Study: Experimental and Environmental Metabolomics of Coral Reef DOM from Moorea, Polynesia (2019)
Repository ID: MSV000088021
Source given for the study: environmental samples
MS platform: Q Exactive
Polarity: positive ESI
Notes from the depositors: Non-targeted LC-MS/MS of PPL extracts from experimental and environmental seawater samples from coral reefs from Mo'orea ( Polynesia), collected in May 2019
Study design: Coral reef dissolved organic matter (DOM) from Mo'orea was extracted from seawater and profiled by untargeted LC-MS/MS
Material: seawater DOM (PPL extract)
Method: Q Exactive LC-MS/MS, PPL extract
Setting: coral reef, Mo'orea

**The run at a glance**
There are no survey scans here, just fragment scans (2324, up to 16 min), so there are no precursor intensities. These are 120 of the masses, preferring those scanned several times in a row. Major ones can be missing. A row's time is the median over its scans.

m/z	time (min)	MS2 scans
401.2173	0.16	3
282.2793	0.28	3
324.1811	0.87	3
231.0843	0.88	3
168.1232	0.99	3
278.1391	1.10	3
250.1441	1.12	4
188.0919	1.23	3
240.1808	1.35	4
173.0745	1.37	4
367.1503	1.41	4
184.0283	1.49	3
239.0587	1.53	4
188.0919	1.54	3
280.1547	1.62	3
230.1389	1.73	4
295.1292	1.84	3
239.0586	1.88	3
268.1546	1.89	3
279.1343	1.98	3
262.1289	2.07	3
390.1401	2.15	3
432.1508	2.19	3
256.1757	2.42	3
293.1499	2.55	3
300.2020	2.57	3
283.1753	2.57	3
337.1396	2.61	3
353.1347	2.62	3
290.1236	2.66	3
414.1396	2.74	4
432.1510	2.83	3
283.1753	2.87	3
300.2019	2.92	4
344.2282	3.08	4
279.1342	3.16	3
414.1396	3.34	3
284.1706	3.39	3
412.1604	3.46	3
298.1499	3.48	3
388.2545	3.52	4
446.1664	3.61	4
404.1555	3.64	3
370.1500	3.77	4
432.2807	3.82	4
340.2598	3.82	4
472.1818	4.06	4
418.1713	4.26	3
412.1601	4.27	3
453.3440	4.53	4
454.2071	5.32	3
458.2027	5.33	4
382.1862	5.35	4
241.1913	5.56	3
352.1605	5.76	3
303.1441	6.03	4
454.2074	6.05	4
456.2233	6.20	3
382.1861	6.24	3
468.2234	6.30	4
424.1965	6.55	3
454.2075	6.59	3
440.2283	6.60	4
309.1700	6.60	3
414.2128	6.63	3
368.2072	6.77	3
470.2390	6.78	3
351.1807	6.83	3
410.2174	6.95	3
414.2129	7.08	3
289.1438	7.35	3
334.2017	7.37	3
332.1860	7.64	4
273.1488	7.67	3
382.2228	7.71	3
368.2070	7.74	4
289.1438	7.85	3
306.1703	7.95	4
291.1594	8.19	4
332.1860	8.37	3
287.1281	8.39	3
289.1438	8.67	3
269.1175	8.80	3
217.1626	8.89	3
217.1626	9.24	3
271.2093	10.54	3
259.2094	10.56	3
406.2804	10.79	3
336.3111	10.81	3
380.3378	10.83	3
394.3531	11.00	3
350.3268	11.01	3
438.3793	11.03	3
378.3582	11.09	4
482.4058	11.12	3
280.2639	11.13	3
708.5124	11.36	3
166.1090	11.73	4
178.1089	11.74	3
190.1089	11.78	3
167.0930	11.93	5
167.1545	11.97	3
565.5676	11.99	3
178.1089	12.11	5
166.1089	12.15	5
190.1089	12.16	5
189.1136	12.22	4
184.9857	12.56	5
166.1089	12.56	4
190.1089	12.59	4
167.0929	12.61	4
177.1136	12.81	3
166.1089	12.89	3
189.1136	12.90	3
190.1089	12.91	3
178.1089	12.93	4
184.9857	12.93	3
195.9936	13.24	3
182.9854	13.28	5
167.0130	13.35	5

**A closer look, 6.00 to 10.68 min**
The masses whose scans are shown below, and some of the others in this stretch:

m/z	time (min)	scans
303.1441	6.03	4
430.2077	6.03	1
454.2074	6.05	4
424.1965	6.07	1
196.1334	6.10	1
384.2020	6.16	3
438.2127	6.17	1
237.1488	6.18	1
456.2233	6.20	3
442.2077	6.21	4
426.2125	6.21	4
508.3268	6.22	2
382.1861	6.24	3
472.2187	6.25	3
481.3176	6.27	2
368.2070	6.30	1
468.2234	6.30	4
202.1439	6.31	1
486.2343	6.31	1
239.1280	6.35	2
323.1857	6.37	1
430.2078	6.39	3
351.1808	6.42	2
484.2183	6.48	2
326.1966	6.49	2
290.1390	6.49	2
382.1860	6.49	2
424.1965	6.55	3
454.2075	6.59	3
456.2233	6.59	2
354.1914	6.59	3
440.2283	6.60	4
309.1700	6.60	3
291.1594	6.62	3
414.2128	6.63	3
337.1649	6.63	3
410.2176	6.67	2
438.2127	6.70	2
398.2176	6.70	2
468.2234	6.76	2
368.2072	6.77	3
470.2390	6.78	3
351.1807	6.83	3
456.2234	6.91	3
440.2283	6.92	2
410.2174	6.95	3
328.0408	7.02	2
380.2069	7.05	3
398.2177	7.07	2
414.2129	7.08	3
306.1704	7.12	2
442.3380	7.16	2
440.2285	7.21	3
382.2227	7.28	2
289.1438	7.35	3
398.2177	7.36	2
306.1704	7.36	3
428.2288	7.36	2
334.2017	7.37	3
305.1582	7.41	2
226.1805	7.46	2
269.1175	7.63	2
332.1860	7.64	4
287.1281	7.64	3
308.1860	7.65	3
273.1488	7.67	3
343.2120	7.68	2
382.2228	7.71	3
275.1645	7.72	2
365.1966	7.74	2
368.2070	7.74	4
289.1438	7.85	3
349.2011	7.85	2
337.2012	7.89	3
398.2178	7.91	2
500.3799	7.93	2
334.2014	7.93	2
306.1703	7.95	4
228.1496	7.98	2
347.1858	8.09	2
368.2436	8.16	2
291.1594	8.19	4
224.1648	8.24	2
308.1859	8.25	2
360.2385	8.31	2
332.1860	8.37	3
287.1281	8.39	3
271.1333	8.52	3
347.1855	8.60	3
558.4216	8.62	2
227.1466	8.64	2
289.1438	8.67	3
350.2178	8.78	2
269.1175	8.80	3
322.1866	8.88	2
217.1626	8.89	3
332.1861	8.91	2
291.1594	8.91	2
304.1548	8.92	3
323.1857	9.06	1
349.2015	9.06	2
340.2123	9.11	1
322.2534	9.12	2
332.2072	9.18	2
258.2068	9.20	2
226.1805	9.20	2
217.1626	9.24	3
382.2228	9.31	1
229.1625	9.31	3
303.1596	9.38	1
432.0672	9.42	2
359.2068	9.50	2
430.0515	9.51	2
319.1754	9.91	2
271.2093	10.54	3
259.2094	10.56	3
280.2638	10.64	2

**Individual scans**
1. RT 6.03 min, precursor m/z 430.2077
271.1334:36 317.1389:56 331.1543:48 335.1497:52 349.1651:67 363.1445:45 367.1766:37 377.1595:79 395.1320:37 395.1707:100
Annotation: Likely formula C20H28O9 ([M+NH4]+, ion C20H32NO9+). Estimated probability 0.98.
Peak formulas, by exact mass: m/z 271.1334 C17H19O3+; m/z 317.1389 C18H21O5+; m/z 331.1543 C19H23O5+; m/z 335.1497 C18H23O6+; m/z 349.1651 C19H25O6+; m/z 363.1445 C19H23O7+; m/z 367.1766 C19H27O7+ loss of CH5NO2; m/z 377.1595 C20H25O7+ loss of 2 H2O + NH3; m/z 395.1707 C20H27O8+ loss of H2O + NH3

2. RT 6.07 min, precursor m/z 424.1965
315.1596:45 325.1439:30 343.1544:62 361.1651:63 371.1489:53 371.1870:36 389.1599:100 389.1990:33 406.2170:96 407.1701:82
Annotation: Composition C21H30NO8+; not identified further. Estimated probability 0.99.
Peak formulas, by exact mass: m/z 315.1596 C19H23O4+; m/z 325.1439 C20H21O4+; m/z 343.1544 C20H23O5+; m/z 361.1651 C20H25O6+ loss of CH5NO2; m/z 371.1489 C21H23O6+ loss of 2 H2O + NH3; m/z 389.1599 C21H25O7+ loss of H2O + NH3; m/z 407.1701 C21H27O8+ loss of NH3

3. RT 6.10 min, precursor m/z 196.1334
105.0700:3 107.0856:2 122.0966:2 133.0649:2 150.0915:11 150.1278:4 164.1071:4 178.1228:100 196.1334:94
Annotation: Composition C11H18NO2+; not identified further. Estimated probability 1.00.
Peak formulas, by exact mass: m/z 150.0915 C9H12NO+ loss of C2H6O; m/z 178.1228 C11H16NO+ loss of H2O; m/z 196.1334 C11H18NO2+ (precursor)

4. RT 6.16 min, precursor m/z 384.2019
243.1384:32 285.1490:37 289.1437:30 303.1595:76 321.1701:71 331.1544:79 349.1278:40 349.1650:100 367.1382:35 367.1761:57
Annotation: Likely formula C19H26O7 ([M+NH4]+, ion C19H30NO7+). Estimated probability 0.99.
Peak formulas, by exact mass: m/z 243.1384 C16H19O2+; m/z 285.1490 C18H21O3+; m/z 289.1437 C17H21O4+; m/z 303.1595 C18H23O4+; m/z 321.1701 C18H25O5+ loss of CH5NO2; m/z 331.1544 C19H23O5+ loss of 2 H2O + NH3; m/z 349.1650 C19H25O6+ loss of H2O + NH3; m/z 367.1761 C19H27O7+ loss of NH3

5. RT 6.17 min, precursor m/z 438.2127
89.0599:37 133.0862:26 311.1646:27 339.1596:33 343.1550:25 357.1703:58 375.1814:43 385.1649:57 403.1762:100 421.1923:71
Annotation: Likely formula C22H28O8 ([M+NH4]+, ion C22H32NO8+). Estimated probability 0.95.
Peak formulas, by exact mass: m/z 89.0599 C4H9O2+; m/z 133.0862 C6H13O3+; m/z 311.1646 C20H23O3+; m/z 339.1596 C21H23O4+; m/z 343.1550 C20H23O5+; m/z 357.1703 C21H25O5+; m/z 375.1814 C21H27O6+ loss of CH5NO2; m/z 385.1649 C22H25O6+ loss of 2 H2O + NH3; m/z 403.1762 C22H27O7+ loss of H2O + NH3

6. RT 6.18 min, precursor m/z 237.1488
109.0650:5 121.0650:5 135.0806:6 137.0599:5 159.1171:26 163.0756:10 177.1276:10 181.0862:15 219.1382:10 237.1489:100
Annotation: Likely formula C14H20O3 ([M+H]+, ion C14H21O3+). Estimated probability 0.90.
Peak formulas, by exact mass: m/z 109.0650 C7H9O+; m/z 121.0650 C8H9O+; m/z 135.0806 C9H11O+; m/z 137.0599 C8H9O2+; m/z 159.1171 C12H15+ loss of C2H6O3; m/z 163.0756 C10H11O2+ loss of C4H10O; m/z 177.1276 C12H17O+ loss of C2H4O2; m/z 181.0862 C10H13O3+ loss of C4H8; m/z 219.1382 C14H19O2+ loss of H2O; m/z 237.1489 C14H21O3+ (precursor)

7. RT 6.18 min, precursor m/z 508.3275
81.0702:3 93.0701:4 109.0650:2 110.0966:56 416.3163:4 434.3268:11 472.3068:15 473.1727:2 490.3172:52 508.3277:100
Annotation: Composition C28H46NO7+; not identified further. Estimated probability 1.00.
Peak formulas, by exact mass: m/z 81.0702 C6H9+; m/z 93.0701 C7H9+; m/z 109.0650 C7H9O+; m/z 110.0966 C7H12N+; m/z 416.3163 C26H42NO3+ loss of C2H4O4; m/z 434.3268 C26H44NO4+ loss of C2H2O3; m/z 472.3068 C28H42NO5+ loss of 2 H2O; m/z 490.3172 C28H44NO6+ loss of H2O; m/z 508.3277 C28H46NO7+ (precursor)

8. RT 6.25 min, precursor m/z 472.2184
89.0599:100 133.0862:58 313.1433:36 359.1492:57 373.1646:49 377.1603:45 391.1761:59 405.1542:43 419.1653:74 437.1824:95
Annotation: Likely formula C22H30O10 ([M+NH4]+, ion C22H34NO10+). Estimated probability 0.96.
Peak formulas, by exact mass: m/z 89.0599 C4H9O2+; m/z 133.0862 C6H13O3+; m/z 313.1433 C19H21O4+; m/z 359.1492 C20H23O6+; m/z 373.1646 C21H25O6+; m/z 377.1603 C20H25O7+; m/z 391.1761 C21H27O7+; m/z 405.1542 C21H25O8+; m/z 437.1824 C22H29O9+ loss of H2O + NH3

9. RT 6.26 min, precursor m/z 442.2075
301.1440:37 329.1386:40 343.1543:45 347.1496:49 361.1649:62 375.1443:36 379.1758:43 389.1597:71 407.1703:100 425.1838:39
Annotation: Likely formula C21H28O9 ([M+NH4]+, ion C21H32NO9+). Estimated probability 0.96.
Peak formulas, by exact mass: m/z 301.1440 C18H21O4+; m/z 329.1386 C19H21O5+; m/z 343.1543 C20H23O5+; m/z 347.1496 C19H23O6+; m/z 361.1649 C20H25O6+; m/z 375.1443 C20H23O7+; m/z 379.1758 C20H27O7+ loss of CH5NO2; m/z 389.1597 C21H25O7+ loss of 2 H2O + NH3; m/z 407.1703 C21H27O8+ loss of H2O + NH3

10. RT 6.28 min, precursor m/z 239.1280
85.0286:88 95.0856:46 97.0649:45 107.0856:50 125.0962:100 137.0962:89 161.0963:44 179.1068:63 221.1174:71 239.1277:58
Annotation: Likely formula C13H18O4 ([M+H]+, ion C13H19O4+). Estimated probability 0.96.
Peak formulas, by exact mass: m/z 85.0286 C4H5O2+; m/z 95.0856 C7H11+; m/z 97.0649 C6H9O+; m/z 107.0856 C8H11+; m/z 125.0962 C8H13O+; m/z 137.0962 C9H13O+; m/z 161.0963 C11H13O+ loss of C2H6O3; m/z 179.1068 C11H15O2+ loss of C2H4O2; m/z 221.1174 C13H17O3+ loss of H2O; m/z 239.1277 C13H19O4+ (precursor)

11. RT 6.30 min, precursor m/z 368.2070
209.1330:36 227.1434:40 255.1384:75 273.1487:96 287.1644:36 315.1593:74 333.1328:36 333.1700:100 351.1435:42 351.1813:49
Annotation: Likely formula C19H26O6 ([M+NH4]+, ion C19H30NO6+). Estimated probability 0.99.
Peak formulas, by exact mass: m/z 209.1330 C16H17+; m/z 227.1434 C16H19O+; m/z 255.1384 C17H19O2+; m/z 273.1487 C17H21O3+; m/z 287.1644 C18H23O3+; m/z 315.1593 C19H23O4+ loss of 2 H2O + NH3; m/z 333.1700 C19H25O5+ loss of H2O + NH3; m/z 351.1813 C19H27O6+ loss of NH3

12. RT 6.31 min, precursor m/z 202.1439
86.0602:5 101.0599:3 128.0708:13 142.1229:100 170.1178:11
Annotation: Composition C10H20NO3+; not identified further. Estimated probability 1.00.
Peak formulas, by exact mass: m/z 86.0602 C4H8NO+; m/z 128.0708 C6H10NO2+ loss of C4H10O; m/z 142.1229 C8H16NO+ loss of C2H4O2; m/z 170.1178 C9H16NO2+ loss of CH4O

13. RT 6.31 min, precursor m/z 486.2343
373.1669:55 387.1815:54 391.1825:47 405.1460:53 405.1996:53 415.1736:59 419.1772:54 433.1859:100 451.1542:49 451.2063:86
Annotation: Composition C23H36NO10+; not identified further. Estimated probability 0.94.
Peak formulas, by exact mass: m/z 387.1815 C22H27O6+; m/z 405.1996 C18H31NO9+•; m/z 433.1859 C23H29O8+ loss of 2 H2O + NH3

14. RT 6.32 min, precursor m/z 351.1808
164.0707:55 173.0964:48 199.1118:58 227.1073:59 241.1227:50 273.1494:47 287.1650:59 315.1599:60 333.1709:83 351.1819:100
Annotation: Composition C19H27O6+; not identified further. Estimated probability 1.00.
Peak formulas, by exact mass: m/z 173.0964 C12H13O+; m/z 199.1118 C14H15O+; m/z 241.1227 C16H17O2+; m/z 273.1494 C17H21O3+ loss of C2H6O3; m/z 287.1650 C18H23O3+ loss of CH2O2 + H2O; m/z 315.1599 C19H23O4+ loss of 2 H2O; m/z 333.1709 C19H25O5+ loss of H2O; m/z 351.1819 C19H27O6+ (precursor)

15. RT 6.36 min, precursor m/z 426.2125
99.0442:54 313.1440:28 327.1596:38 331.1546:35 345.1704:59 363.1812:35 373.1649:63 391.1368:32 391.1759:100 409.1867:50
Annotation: Likely formula C21H28O8 ([M+NH4]+, ion C21H32NO8+). Estimated probability 0.97.
Peak formulas, by exact mass: m/z 99.0442 C5H7O2+; m/z 313.1440 C19H21O4+; m/z 327.1596 C20H23O4+; m/z 331.1546 C19H23O5+; m/z 345.1704 C20H25O5+; m/z 363.1812 C20H27O6+ loss of CH5NO2; m/z 373.1649 C21H25O6+ loss of 2 H2O + NH3; m/z 391.1759 C21H27O7+ loss of H2O + NH3; m/z 409.1867 C21H29O8+ loss of NH3

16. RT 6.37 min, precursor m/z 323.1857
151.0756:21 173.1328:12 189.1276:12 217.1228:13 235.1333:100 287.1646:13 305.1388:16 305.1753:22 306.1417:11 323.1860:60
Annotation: Composition C18H27O5+; not identified further. Estimated probability 1.00.
Peak formulas, by exact mass: m/z 151.0756 C9H11O2+; m/z 173.1328 C13H17+; m/z 189.1276 C13H17O+; m/z 217.1228 C14H17O2+; m/z 235.1333 C14H19O3+ loss of C4H8O2; m/z 287.1646 C18H23O3+ loss of 2 H2O; m/z 305.1753 C18H25O4+ loss of H2O; m/z 323.1860 C18H27O5+ (precursor)

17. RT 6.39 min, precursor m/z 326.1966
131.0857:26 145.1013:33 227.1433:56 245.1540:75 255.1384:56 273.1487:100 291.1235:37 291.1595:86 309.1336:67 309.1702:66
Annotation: Likely formula C17H24O5 ([M+NH4]+, ion C17H28NO5+). Estimated probability 0.97.
Peak formulas, by exact mass: m/z 131.0857 C10H11+; m/z 145.1013 C11H13+; m/z 227.1433 C16H19O+; m/z 245.1540 C16H21O2+; m/z 255.1384 C17H19O2+; m/z 273.1487 C17H21O3+ loss of 2 H2O + NH3; m/z 291.1595 C17H23O4+ loss of H2O + NH3; m/z 309.1702 C17H25O5+ loss of NH3

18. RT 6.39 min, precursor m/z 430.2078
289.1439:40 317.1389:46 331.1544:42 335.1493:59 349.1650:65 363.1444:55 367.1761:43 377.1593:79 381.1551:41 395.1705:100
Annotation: Likely formula C20H28O9 ([M+NH4]+, ion C20H32NO9+). Estimated probability 0.96.
Peak formulas, by exact mass: m/z 289.1439 C17H21O4+; m/z 317.1389 C18H21O5+; m/z 331.1544 C19H23O5+; m/z 335.1493 C18H23O6+; m/z 349.1650 C19H25O6+; m/z 363.1444 C19H23O7+; m/z 367.1761 C19H27O7+ loss of CH5NO2; m/z 377.1593 C20H25O7+ loss of 2 H2O + NH3; m/z 381.1551 C19H25O8+; m/z 395.1705 C20H27O8+ loss of H2O + NH3

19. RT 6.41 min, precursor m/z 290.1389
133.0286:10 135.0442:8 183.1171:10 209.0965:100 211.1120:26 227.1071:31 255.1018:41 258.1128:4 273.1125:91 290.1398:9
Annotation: Composition C16H20NO4+; not identified further. Estimated probability 1.00.
Peak formulas, by exact mass: m/z 133.0286 C8H5O2+; m/z 135.0442 C8H7O2+; m/z 183.1171 C14H15+; m/z 209.0965 C15H13O+; m/z 211.1120 C15H15O+ loss of CH5NO3; m/z 227.1071 C15H15O2+ loss of CH5NO2; m/z 255.1018 C16H15O3+ loss of H2O + NH3; m/z 273.1125 C16H17O4+ loss of NH3; m/z 290.1398 C16H20NO4+ (precursor)

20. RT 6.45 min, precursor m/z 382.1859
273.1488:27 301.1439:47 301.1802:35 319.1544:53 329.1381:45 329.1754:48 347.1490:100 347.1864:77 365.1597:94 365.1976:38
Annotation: Likely formula C19H24O7 ([M+NH4]+, ion C19H28NO7+). Estimated probability 0.95.
Peak formulas, by exact mass: m/z 273.1488 C17H21O3+; m/z 301.1439 C18H21O4+; m/z 319.1544 C18H23O5+ loss of CH5NO2; m/z 329.1381 C19H21O5+ loss of 2 H2O + NH3; m/z 347.1490 C19H23O6+ loss of H2O + NH3; m/z 365.1597 C19H25O7+ loss of NH3

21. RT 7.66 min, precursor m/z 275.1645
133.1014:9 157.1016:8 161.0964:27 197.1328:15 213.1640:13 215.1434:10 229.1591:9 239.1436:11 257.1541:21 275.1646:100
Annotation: Level 3: related to the [M+H]+ ion of Damsin, C=C1C(=O)OC2C1CCC(C)C1CCC(=O)C12C, with +C2H2 (+26.0157 Da). Formula C17H22O3, [M+H]+. Likely change: C2H2 more (two carbons and a double bond). The formula is firmer than the structure.
Peak formulas, by exact mass: m/z 133.1014 C10H13+; m/z 157.1016 C12H13+; m/z 161.0964 C11H13O+; m/z 197.1328 C15H17+ loss of C2H6O3; m/z 213.1640 C16H21+ loss of CH2O3; m/z 215.1434 C15H19O+ loss of C2H4O2; m/z 229.1591 C16H21O+ loss of CH2O2; m/z 239.1436 C17H19O+ loss of 2 H2O; m/z 257.1541 C17H21O2+ loss of H2O; m/z 275.1646 C17H23O3+ (precursor)

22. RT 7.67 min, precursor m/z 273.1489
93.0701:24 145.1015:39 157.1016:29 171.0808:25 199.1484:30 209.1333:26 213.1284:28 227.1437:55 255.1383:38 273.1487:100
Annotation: Composition C17H21O3+; not identified further. Estimated probability 0.99.
Peak formulas, by exact mass: m/z 93.0701 C7H9+; m/z 145.1015 C11H13+; m/z 157.1016 C12H13+; m/z 171.0808 C12H11O+; m/z 199.1484 C15H19+ loss of C2H2O3; m/z 209.1333 C16H17+ loss of CH2O2 + H2O; m/z 213.1284 C15H17O+ loss of C2H4O2; m/z 227.1437 C16H19O+ loss of CH2O2; m/z 255.1383 C17H19O2+ loss of H2O; m/z 273.1487 C17H21O3+ (precursor)

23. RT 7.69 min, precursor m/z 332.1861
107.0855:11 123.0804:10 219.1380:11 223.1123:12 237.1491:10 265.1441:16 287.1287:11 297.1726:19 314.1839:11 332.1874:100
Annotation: Composition C19H26NO4+; not identified further. Estimated probability 1.00.
Peak formulas, by exact mass: m/z 107.0855 C8H11+; m/z 123.0804 C8H11O+; m/z 219.1380 C14H19O2+; m/z 223.1123 C16H15O+; m/z 237.1491 C14H21O3+ loss of C5H5NO; m/z 265.1441 C15H21O4+ loss of C4H5N; m/z 287.1287 C17H19O4+ loss of C2H7N; m/z 297.1726 C19H23NO2+•; m/z 332.1874 C19H26NO4+ (precursor)

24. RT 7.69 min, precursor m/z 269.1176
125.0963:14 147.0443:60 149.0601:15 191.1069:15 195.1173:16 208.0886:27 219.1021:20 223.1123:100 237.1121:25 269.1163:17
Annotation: Composition C17H17O3+; not identified further. Estimated probability 1.00.
Peak formulas, by exact mass: m/z 147.0443 C9H7O2+; m/z 149.0601 C9H9O2+; m/z 195.1173 C15H15+ loss of C2H2O3; m/z 208.0886 C15H12O+•; m/z 219.1021 C13H15O3+ loss of C4H2; m/z 223.1123 C16H15O+ loss of CH2O2; m/z 269.1163 C17H17O3+ (precursor)

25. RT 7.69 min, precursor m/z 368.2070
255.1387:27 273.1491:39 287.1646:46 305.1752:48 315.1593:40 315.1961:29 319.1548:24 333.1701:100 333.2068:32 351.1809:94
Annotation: Likely formula C19H26O6 ([M+NH4]+, ion C19H30NO6+). Estimated probability 0.97.
Peak formulas, by exact mass: m/z 255.1387 C17H19O2+; m/z 273.1491 C17H21O3+; m/z 287.1646 C18H23O3+; m/z 305.1752 C18H25O4+ loss of CH5NO2; m/z 315.1593 C19H23O4+ loss of 2 H2O + NH3; m/z 319.1548 C18H23O5+; m/z 333.1701 C19H25O5+ loss of H2O + NH3; m/z 351.1809 C19H27O6+ loss of NH3

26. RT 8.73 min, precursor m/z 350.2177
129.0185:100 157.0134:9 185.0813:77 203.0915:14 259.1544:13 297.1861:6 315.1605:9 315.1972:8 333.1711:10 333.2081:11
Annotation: Likely formula C16H28O7 ([M+NH4]+, ion C16H32NO7+). Estimated probability 0.99.
Peak formulas, by exact mass: m/z 129.0185 C5H5O4+; m/z 157.0134 C6H5O5+; m/z 185.0813 C9H13O4+; m/z 203.0915 C9H15O5+; m/z 259.1544 C13H23O5+ loss of C3H9NO2

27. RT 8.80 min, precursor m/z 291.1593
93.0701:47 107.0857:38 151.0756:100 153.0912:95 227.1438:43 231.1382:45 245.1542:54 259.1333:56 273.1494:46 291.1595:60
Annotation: Composition C17H23O4+; not identified further. May be an in-source fragment. Estimated probability 1.00.
Peak formulas, by exact mass: m/z 93.0701 C7H9+; m/z 107.0857 C8H11+; m/z 151.0756 C9H11O2+; m/z 153.0912 C9H13O2+; m/z 227.1438 C16H19O+ loss of CH2O2 + H2O; m/z 231.1382 C15H19O2+ loss of C2H4O2; m/z 245.1542 C16H21O2+ loss of CH2O2; m/z 259.1333 C16H19O3+ loss of CH4O; m/z 273.1494 C17H21O3+ loss of H2O; m/z 291.1595 C17H23O4+ (precursor)

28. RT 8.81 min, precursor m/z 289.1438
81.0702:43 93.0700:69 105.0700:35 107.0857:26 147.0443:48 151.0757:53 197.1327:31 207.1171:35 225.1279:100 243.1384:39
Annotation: Likely formula C17H20O4 ([M+H]+, ion C17H21O4+). Estimated probability 0.79.
Peak formulas, by exact mass: m/z 81.0702 C6H9+; m/z 93.0700 C7H9+; m/z 105.0700 C8H9+; m/z 107.0857 C8H11+; m/z 147.0443 C9H7O2+; m/z 151.0757 C9H11O2+; m/z 197.1327 C15H17+ loss of C2H4O4; m/z 207.1171 C16H15+; m/z 225.1279 C16H17O+ loss of CH2O2 + H2O; m/z 243.1384 C16H19O2+ loss of CH2O2

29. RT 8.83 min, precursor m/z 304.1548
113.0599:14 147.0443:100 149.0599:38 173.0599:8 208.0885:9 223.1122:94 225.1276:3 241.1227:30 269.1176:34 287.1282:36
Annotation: Likely formula C17H18O4 ([M+NH4]+, ion C17H22NO4+). Estimated probability 0.95.
Peak formulas, by exact mass: m/z 113.0599 C6H9O2+; m/z 147.0443 C9H7O2+; m/z 149.0599 C9H9O2+; m/z 173.0599 C11H9O2+; m/z 223.1122 C16H15O+; m/z 241.1227 C16H17O2+ loss of CH5NO2; m/z 269.1176 C17H17O3+ loss of H2O + NH3; m/z 287.1282 C17H19O4+ loss of NH3

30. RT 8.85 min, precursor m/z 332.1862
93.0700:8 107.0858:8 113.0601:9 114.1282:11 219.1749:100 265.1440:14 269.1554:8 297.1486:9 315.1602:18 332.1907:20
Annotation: Composition C19H26NO4+; not identified further. Estimated probability 1.00.
Peak formulas, by exact mass: m/z 93.0700 C7H9+; m/z 107.0858 C8H11+; m/z 113.0601 C6H9O2+; m/z 219.1749 C15H23O+; m/z 265.1440 C15H21O4+ loss of C4H5N; m/z 297.1486 C19H21O3+ loss of H2O + NH3; m/z 315.1602 C19H23O4+ loss of NH3

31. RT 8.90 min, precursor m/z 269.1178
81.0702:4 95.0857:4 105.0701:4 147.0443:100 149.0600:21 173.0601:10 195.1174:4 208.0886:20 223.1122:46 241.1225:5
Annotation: Composition C17H17O3+; not identified further. Estimated probability 1.00.
Peak formulas, by exact mass: m/z 105.0701 C8H9+; m/z 147.0443 C9H7O2+; m/z 149.0600 C9H9O2+; m/z 173.0601 C11H9O2+ loss of C6H8O; m/z 195.1174 C15H15+ loss of C2H2O3; m/z 208.0886 C15H12O+•; m/z 223.1122 C16H15O+ loss of CH2O2; m/z 241.1225 C16H17O2+ loss of CO

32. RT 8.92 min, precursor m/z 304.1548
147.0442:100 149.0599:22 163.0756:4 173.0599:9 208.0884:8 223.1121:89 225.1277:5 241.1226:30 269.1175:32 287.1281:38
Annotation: Likely formula C17H18O4 ([M+NH4]+, ion C17H22NO4+). Estimated probability 0.96.
Peak formulas, by exact mass: m/z 147.0442 C9H7O2+; m/z 149.0599 C9H9O2+; m/z 173.0599 C11H9O2+; m/z 223.1121 C16H15O+; m/z 225.1277 C16H17O+ loss of CH5NO3; m/z 241.1226 C16H17O2+ loss of CH5NO2; m/z 269.1175 C17H17O3+ loss of H2O + NH3; m/z 287.1281 C17H19O4+ loss of NH3

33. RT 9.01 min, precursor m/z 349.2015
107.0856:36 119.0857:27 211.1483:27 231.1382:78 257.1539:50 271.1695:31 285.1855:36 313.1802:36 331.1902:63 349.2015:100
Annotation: Composition C20H29O5+; not identified further. Estimated probability 1.00.
Peak formulas, by exact mass: m/z 107.0856 C8H11+; m/z 119.0857 C9H11+; m/z 211.1483 C16H19+; m/z 231.1382 C15H19O2+; m/z 257.1539 C17H21O2+ loss of C3H8O3; m/z 271.1695 C18H23O2+ loss of C2H6O3; m/z 285.1855 C19H25O2+ loss of CH2O2 + H2O; m/z 313.1802 C20H25O3+ loss of 2 H2O; m/z 331.1902 C20H27O4+ loss of H2O; m/z 349.2015 C20H29O5+ (precursor)

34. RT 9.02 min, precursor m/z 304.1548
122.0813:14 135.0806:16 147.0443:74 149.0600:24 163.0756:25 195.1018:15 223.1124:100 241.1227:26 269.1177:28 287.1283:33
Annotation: Likely formula C17H18O4 ([M+NH4]+, ion C17H22NO4+). Estimated probability 0.93.
Peak formulas, by exact mass: m/z 135.0806 C9H11O+; m/z 147.0443 C9H7O2+; m/z 149.0600 C9H9O2+; m/z 163.0756 C10H11O2+; m/z 195.1018 C11H15O3+; m/z 223.1124 C16H15O+; m/z 241.1227 C16H17O2+ loss of CH5NO2; m/z 269.1177 C17H17O3+ loss of H2O + NH3; m/z 287.1283 C17H19O4+ loss of NH3

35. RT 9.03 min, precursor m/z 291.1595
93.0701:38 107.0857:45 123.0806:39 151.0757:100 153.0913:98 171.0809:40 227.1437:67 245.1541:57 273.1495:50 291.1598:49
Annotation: Composition C17H23O4+; not identified further. Estimated probability 1.00.
Peak formulas, by exact mass: m/z 93.0701 C7H9+; m/z 107.0857 C8H11+; m/z 123.0806 C8H11O+; m/z 151.0757 C9H11O2+; m/z 153.0913 C9H13O2+; m/z 171.0809 C12H11O+; m/z 227.1437 C16H19O+ loss of CH2O2 + H2O; m/z 245.1541 C16H21O2+ loss of CH2O2; m/z 273.1495 C17H21O3+ loss of H2O; m/z 291.1598 C17H23O4+ (precursor)

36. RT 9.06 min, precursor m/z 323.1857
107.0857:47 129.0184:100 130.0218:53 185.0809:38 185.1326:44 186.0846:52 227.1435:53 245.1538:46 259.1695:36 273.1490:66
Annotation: Best ion formula, uncertain: C18H27O5+. Estimated probability 0.87.
Peak formulas, by exact mass: m/z 107.0857 C8H11+; m/z 129.0184 C5H5O4+; m/z 185.0809 C9H13O4+; m/z 185.1326 C14H17+; m/z 227.1435 C16H19O+; m/z 245.1538 C16H21O2+ loss of C2H6O3; m/z 259.1695 C17H23O2+ loss of CH2O2 + H2O; m/z 273.1490 C17H21O3+

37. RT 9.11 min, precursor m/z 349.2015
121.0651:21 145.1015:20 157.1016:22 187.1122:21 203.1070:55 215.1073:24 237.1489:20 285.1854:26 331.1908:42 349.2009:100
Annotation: Composition C20H29O5+; not identified further. Estimated probability 0.99.
Peak formulas, by exact mass: m/z 121.0651 C8H9O+; m/z 145.1015 C11H13+; m/z 157.1016 C12H13+; m/z 187.1122 C13H15O+; m/z 203.1070 C13H15O2+; m/z 215.1073 C14H15O2+; m/z 237.1489 C14H21O3+; m/z 285.1854 C19H25O2+ loss of CH2O2 + H2O; m/z 331.1908 C20H27O4+ loss of H2O; m/z 349.2009 C20H29O5+ (precursor)

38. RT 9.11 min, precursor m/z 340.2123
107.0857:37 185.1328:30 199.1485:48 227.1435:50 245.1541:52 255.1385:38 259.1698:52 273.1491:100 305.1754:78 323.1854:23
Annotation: Likely formula C18H26O5 ([M+NH4]+, ion C18H30NO5+). Estimated probability 0.99.
Peak formulas, by exact mass: m/z 107.0857 C8H11+; m/z 185.1328 C14H17+; m/z 199.1485 C15H19+; m/z 227.1435 C16H19O+; m/z 245.1541 C16H21O2+; m/z 255.1385 C17H19O2+; m/z 259.1698 C17H23O2+; m/z 273.1491 C17H21O3+; m/z 305.1754 C18H25O4+ loss of H2O + NH3; m/z 323.1854 C18H27O5+ loss of NH3

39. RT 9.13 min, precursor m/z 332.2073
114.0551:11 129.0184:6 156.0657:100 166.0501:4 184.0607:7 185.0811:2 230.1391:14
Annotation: Likely formula C16H29NO6 ([M+H]+, ion C16H30NO6+). Estimated probability 0.98.
Peak formulas, by exact mass: m/z 114.0551 C5H8NO2+; m/z 129.0184 C5H5O4+; m/z 156.0657 C7H10NO3+; m/z 230.1391 C11H20NO4+

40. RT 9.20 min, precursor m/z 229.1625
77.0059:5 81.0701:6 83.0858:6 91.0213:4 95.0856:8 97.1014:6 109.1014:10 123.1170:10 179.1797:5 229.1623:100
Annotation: Likely formula C13H24OS ([M+H]+, ion C13H25OS+). Estimated probability 0.90.
Peak formulas, by exact mass: m/z 77.0059 C2H5OS+; m/z 81.0701 C6H9+; m/z 83.0858 C6H11+; m/z 91.0213 C3H7OS+; m/z 95.0856 C7H11+; m/z 97.1014 C7H13+; m/z 109.1014 C8H13+; m/z 123.1170 C9H15+; m/z 179.1797 C13H23+ loss of H2OS; m/z 229.1623 C13H25OS+ (precursor)

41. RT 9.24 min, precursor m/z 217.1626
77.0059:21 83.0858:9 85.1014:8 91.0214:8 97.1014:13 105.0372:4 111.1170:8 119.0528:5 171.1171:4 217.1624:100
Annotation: Likely formula C12H24OS ([M+H]+, ion C12H25OS+). Estimated probability 0.96.
Peak formulas, by exact mass: m/z 77.0059 C2H5OS+; m/z 83.0858 C6H11+; m/z 85.1014 C6H13+; m/z 91.0214 C3H7OS+; m/z 97.1014 C7H13+; m/z 105.0372 C4H9OS+; m/z 111.1170 C8H15+; m/z 119.0528 C5H11OS+ loss of C7H14; m/z 217.1624 C12H25OS+ (precursor)

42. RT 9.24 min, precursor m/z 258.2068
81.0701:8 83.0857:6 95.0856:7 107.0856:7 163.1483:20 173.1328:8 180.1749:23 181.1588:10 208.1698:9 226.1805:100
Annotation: Composition C14H28NO3+; not identified further. Estimated probability 1.00. Likely class: Fatty Acyls.
Peak formulas, by exact mass: m/z 81.0701 C6H9+; m/z 83.0857 C6H11+; m/z 95.0856 C7H11+; m/z 107.0856 C8H11+; m/z 163.1483 C12H19+; m/z 173.1328 C13H17+; m/z 180.1749 C12H22N+ loss of C2H6O3; m/z 181.1588 C12H21O+ loss of C2H7NO2; m/z 208.1698 C13H22NO+; m/z 226.1805 C13H24NO2+ loss of CH4O

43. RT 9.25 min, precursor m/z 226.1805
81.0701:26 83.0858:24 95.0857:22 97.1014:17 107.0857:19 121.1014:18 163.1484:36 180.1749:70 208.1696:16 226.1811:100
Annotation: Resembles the [M+H-H2O]+ spectrum of Brassylic acid (O=C(O)CCCCCCCCCCCC(=O)O, m/z 227.1642); the precursor differs by +HN -O. That gives C13H24NO2+. The formula is firmer than the structure.
Peak formulas, by exact mass: m/z 81.0701 C6H9+; m/z 83.0858 C6H11+; m/z 95.0857 C7H11+; m/z 97.1014 C7H13+; m/z 107.0857 C8H11+; m/z 121.1014 C9H13+; m/z 163.1484 C12H19+ loss of CH5NO2; m/z 180.1749 C12H22N+ loss of CH2O2; m/z 208.1696 C13H22NO+ loss of H2O; m/z 226.1811 C13H24NO2+ (precursor)

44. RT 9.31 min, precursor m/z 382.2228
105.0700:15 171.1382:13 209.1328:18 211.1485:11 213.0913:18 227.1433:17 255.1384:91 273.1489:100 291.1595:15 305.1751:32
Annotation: Likely formula C20H28O6 ([M+NH4]+, ion C20H32NO6+). Estimated probability 0.99.
Peak formulas, by exact mass: m/z 105.0700 C8H9+; m/z 171.1382 C10H19O2+; m/z 209.1328 C16H17+; m/z 255.1384 C17H19O2+; m/z 273.1489 C17H21O3+; m/z 291.1595 C17H23O4+ loss of C3H9NO2; m/z 305.1751 C18H25O4+ loss of C2H7NO2

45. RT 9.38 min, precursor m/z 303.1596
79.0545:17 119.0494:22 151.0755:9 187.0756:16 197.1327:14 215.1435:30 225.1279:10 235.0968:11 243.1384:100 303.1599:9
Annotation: Composition C18H23O4+; not identified further. Estimated probability 1.00.
Peak formulas, by exact mass: m/z 79.0545 C6H7+; m/z 119.0494 C8H7O+; m/z 151.0755 C9H11O2+; m/z 187.0756 C12H11O2+; m/z 197.1327 C15H17+; m/z 215.1435 C15H19O+ loss of C3H4O3; m/z 225.1279 C16H17O+ loss of C2H6O3; m/z 235.0968 C13H15O4+ loss of C5H8; m/z 243.1384 C16H19O2+ loss of C2H4O2; m/z 303.1599 C18H23O4+ (precursor)

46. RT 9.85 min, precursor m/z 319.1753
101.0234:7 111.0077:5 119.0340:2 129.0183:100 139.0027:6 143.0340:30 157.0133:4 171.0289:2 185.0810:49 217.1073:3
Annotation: Likely formula C15H26O7 ([M+H]+, ion C15H27O7+). Estimated probability 1.00.
Candidates for C15H26O7 [M+H]+, with the chance of each: CCCCOC(=O)CC(O)(CC(=O)OCCCC)C(=O)OC (in silico), p=0.12; CCCCOC(=O)CC(O)(CC(=O)OC)C(=O)OCCCC (in silico), p=0.07; CCCCOC(CC(=O)OC)(CC(=O)OCCC)C(=O)OC, p=0.03; other, p=0.78
Peak formulas, by exact mass: m/z 101.0234 C4H5O3+; m/z 111.0077 C5H3O3+; m/z 129.0183 C5H5O4+; m/z 143.0340 C6H7O4+; m/z 185.0810 C9H13O4+

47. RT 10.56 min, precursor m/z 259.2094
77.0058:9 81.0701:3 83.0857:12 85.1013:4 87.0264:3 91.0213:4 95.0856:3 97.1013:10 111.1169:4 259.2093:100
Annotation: Likely formula C15H30OS ([M+H]+, ion C15H31OS+). Estimated probability 0.92.
Peak formulas, by exact mass: m/z 77.0058 C2H5OS+; m/z 81.0701 C6H9+; m/z 83.0857 C6H11+; m/z 85.1013 C6H13+; m/z 87.0264 C4H7S+; m/z 91.0213 C3H7OS+; m/z 95.0856 C7H11+; m/z 97.1013 C7H13+; m/z 111.1169 C8H15+; m/z 259.2093 C15H31OS+ (precursor)

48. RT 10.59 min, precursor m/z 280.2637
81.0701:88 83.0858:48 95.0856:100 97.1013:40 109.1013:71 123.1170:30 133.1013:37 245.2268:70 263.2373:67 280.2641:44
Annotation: Composition C18H34NO+; not identified further. Estimated probability 0.99. Likely class: Fatty Acyls.
Peak formulas, by exact mass: m/z 81.0701 C6H9+; m/z 83.0858 C6H11+; m/z 95.0856 C7H11+; m/z 97.1013 C7H13+; m/z 109.1013 C8H13+; m/z 123.1170 C9H15+; m/z 133.1013 C10H13+; m/z 245.2268 C18H29+ loss of H2O + NH3; m/z 263.2373 C18H31O+ loss of NH3; m/z 280.2641 C18H34NO+ (precursor)

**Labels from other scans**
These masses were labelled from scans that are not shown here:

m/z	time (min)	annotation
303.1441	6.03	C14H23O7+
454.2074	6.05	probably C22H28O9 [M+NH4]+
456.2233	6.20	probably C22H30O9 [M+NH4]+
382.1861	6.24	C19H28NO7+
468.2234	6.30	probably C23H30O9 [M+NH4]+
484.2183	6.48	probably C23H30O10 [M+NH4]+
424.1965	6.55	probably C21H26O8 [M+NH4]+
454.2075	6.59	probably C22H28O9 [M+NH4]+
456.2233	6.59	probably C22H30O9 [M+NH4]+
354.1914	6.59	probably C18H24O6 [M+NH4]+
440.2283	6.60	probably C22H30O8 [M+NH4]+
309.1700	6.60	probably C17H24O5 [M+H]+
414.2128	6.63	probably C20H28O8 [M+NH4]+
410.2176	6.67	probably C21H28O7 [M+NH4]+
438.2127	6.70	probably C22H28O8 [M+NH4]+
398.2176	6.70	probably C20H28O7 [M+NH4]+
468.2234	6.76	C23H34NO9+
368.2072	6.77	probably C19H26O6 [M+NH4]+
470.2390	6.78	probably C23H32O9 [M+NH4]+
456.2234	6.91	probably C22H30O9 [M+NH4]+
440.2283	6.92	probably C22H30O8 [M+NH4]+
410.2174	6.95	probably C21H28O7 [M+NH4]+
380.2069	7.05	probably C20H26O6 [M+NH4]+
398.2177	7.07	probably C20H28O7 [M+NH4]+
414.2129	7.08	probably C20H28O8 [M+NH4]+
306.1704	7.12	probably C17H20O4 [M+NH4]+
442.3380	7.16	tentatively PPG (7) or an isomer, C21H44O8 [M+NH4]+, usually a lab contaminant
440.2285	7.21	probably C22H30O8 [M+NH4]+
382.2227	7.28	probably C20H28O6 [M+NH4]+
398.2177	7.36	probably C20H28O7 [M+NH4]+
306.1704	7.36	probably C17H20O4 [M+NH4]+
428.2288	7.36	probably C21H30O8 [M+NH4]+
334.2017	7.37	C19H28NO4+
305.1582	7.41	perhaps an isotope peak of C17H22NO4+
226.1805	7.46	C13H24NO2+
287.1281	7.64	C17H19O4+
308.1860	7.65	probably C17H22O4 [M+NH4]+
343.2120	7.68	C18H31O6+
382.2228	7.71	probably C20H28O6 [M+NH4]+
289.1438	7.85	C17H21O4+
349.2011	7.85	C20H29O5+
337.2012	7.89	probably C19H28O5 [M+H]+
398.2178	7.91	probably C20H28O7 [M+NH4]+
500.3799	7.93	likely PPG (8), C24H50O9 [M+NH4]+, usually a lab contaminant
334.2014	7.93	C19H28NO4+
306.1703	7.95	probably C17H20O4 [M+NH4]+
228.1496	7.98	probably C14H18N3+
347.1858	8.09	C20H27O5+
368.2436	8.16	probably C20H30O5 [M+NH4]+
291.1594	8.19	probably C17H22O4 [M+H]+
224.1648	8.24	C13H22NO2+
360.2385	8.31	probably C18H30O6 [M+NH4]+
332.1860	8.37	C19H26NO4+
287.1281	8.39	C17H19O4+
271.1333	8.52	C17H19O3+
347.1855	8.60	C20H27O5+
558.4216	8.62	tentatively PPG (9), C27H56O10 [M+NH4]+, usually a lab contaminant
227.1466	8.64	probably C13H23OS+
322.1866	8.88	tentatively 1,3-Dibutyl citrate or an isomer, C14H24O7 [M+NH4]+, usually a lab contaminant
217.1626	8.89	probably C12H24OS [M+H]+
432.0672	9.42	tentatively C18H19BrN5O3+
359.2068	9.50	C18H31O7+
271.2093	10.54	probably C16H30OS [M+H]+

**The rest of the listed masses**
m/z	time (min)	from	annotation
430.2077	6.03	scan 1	probably C20H28O9 [M+NH4]+
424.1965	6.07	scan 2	C21H30NO8+
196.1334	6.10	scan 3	C11H18NO2+
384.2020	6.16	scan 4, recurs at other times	probably C19H26O7 [M+NH4]+ (perhaps background, or a peak's tail)
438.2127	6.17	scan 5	probably C22H28O8 [M+NH4]+
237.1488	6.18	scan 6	probably C14H20O3 [M+H]+
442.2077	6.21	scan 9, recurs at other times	probably C21H28O9 [M+NH4]+ (perhaps background, or a peak's tail)
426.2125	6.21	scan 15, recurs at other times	probably C21H28O8 [M+NH4]+ (perhaps background, or a peak's tail)
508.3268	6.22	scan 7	C28H46NO7+
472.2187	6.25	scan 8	probably C22H30O10 [M+NH4]+
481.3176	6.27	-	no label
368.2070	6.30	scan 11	probably C19H26O6 [M+NH4]+
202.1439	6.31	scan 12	C10H20NO3+
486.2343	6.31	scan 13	C23H36NO10+
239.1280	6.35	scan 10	probably C13H18O4 [M+H]+
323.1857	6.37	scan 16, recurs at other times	C18H27O5+ (perhaps background, or a peak's tail)
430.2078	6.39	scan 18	probably C20H28O9 [M+NH4]+
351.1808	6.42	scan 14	C19H27O6+
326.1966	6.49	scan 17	probably C17H24O5 [M+NH4]+
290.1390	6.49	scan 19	C16H20NO4+
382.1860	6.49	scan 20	probably C19H24O7 [M+NH4]+
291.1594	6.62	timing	probably [M+H-H2O]+ of the molecule that gives 309.1700 (C17H24O5)
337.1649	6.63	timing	probably [M+H]+ of the molecule that gives 354.1914 (C18H24O6)
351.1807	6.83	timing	probably [M+H]+ of the molecule that gives 368.2072 (C19H26O6)
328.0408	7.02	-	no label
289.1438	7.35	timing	probably [M+H]+ of the molecule that gives 306.1704 (C17H20O4)
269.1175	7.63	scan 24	C17H17O3+
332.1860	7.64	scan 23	C19H26NO4+
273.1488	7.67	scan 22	C17H21O3+
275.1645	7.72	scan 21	probably C17H22O3 [M+H]+
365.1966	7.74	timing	probably [M+H]+ of the molecule that gives 382.2228 (C20H28O6)
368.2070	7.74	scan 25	probably C19H26O6 [M+NH4]+
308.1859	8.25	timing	probably [M+NH4]+ of the molecule that gives 291.1594 (C17H22O4)
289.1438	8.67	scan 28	probably C17H20O4 [M+H]+
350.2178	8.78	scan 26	probably C16H28O7 [M+NH4]+
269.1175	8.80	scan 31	C17H17O3+
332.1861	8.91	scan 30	C19H26NO4+
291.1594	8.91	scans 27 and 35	C17H23O4+
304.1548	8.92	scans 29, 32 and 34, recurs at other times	probably C17H18O4 [M+NH4]+ (perhaps background, or a peak's tail)
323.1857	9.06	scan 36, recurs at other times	tentatively C18H27O5+ (perhaps background, or a peak's tail)
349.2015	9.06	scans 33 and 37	C20H29O5+
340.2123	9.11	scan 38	probably C18H26O5 [M+NH4]+
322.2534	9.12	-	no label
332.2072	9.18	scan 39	probably C16H29NO6 [M+H]+
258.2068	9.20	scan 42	C14H28NO3+
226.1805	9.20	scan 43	C13H24NO2+
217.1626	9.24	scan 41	probably C12H24OS [M+H]+
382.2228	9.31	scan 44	probably C20H28O6 [M+NH4]+
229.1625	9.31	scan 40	probably C13H24OS [M+H]+
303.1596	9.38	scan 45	C18H23O4+
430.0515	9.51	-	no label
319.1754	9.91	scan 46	probably C15H26O7 [M+H]+
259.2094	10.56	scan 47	probably C15H30OS [M+H]+
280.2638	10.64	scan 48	C18H34NO+

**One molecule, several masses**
- At 6.59 min, 2 masses probably come from one molecule, C18H24O6: 354.1914 [M+NH4]+ and 337.1649 [M+H]+.
- At 6.60 min, 2 masses probably come from one molecule, C17H24O5: 309.1700 [M+H]+ and 291.1594 [M+H-H2O]+.
- At 6.77 min, 2 masses probably come from one molecule, C19H26O6: 368.2072 [M+NH4]+ and 351.1807 [M+H]+.
- At 7.36 min, 2 masses probably come from one molecule, C17H20O4: 306.1704 [M+NH4]+ and 289.1438 [M+H]+.
- At 7.71 min, 2 masses probably come from one molecule, C20H28O6: 382.2228 [M+NH4]+ and 365.1966 [M+H]+.
- At 8.19 min, 2 masses probably come from one molecule, C17H22O4: 291.1594 [M+H]+ and 308.1859 [M+NH4]+.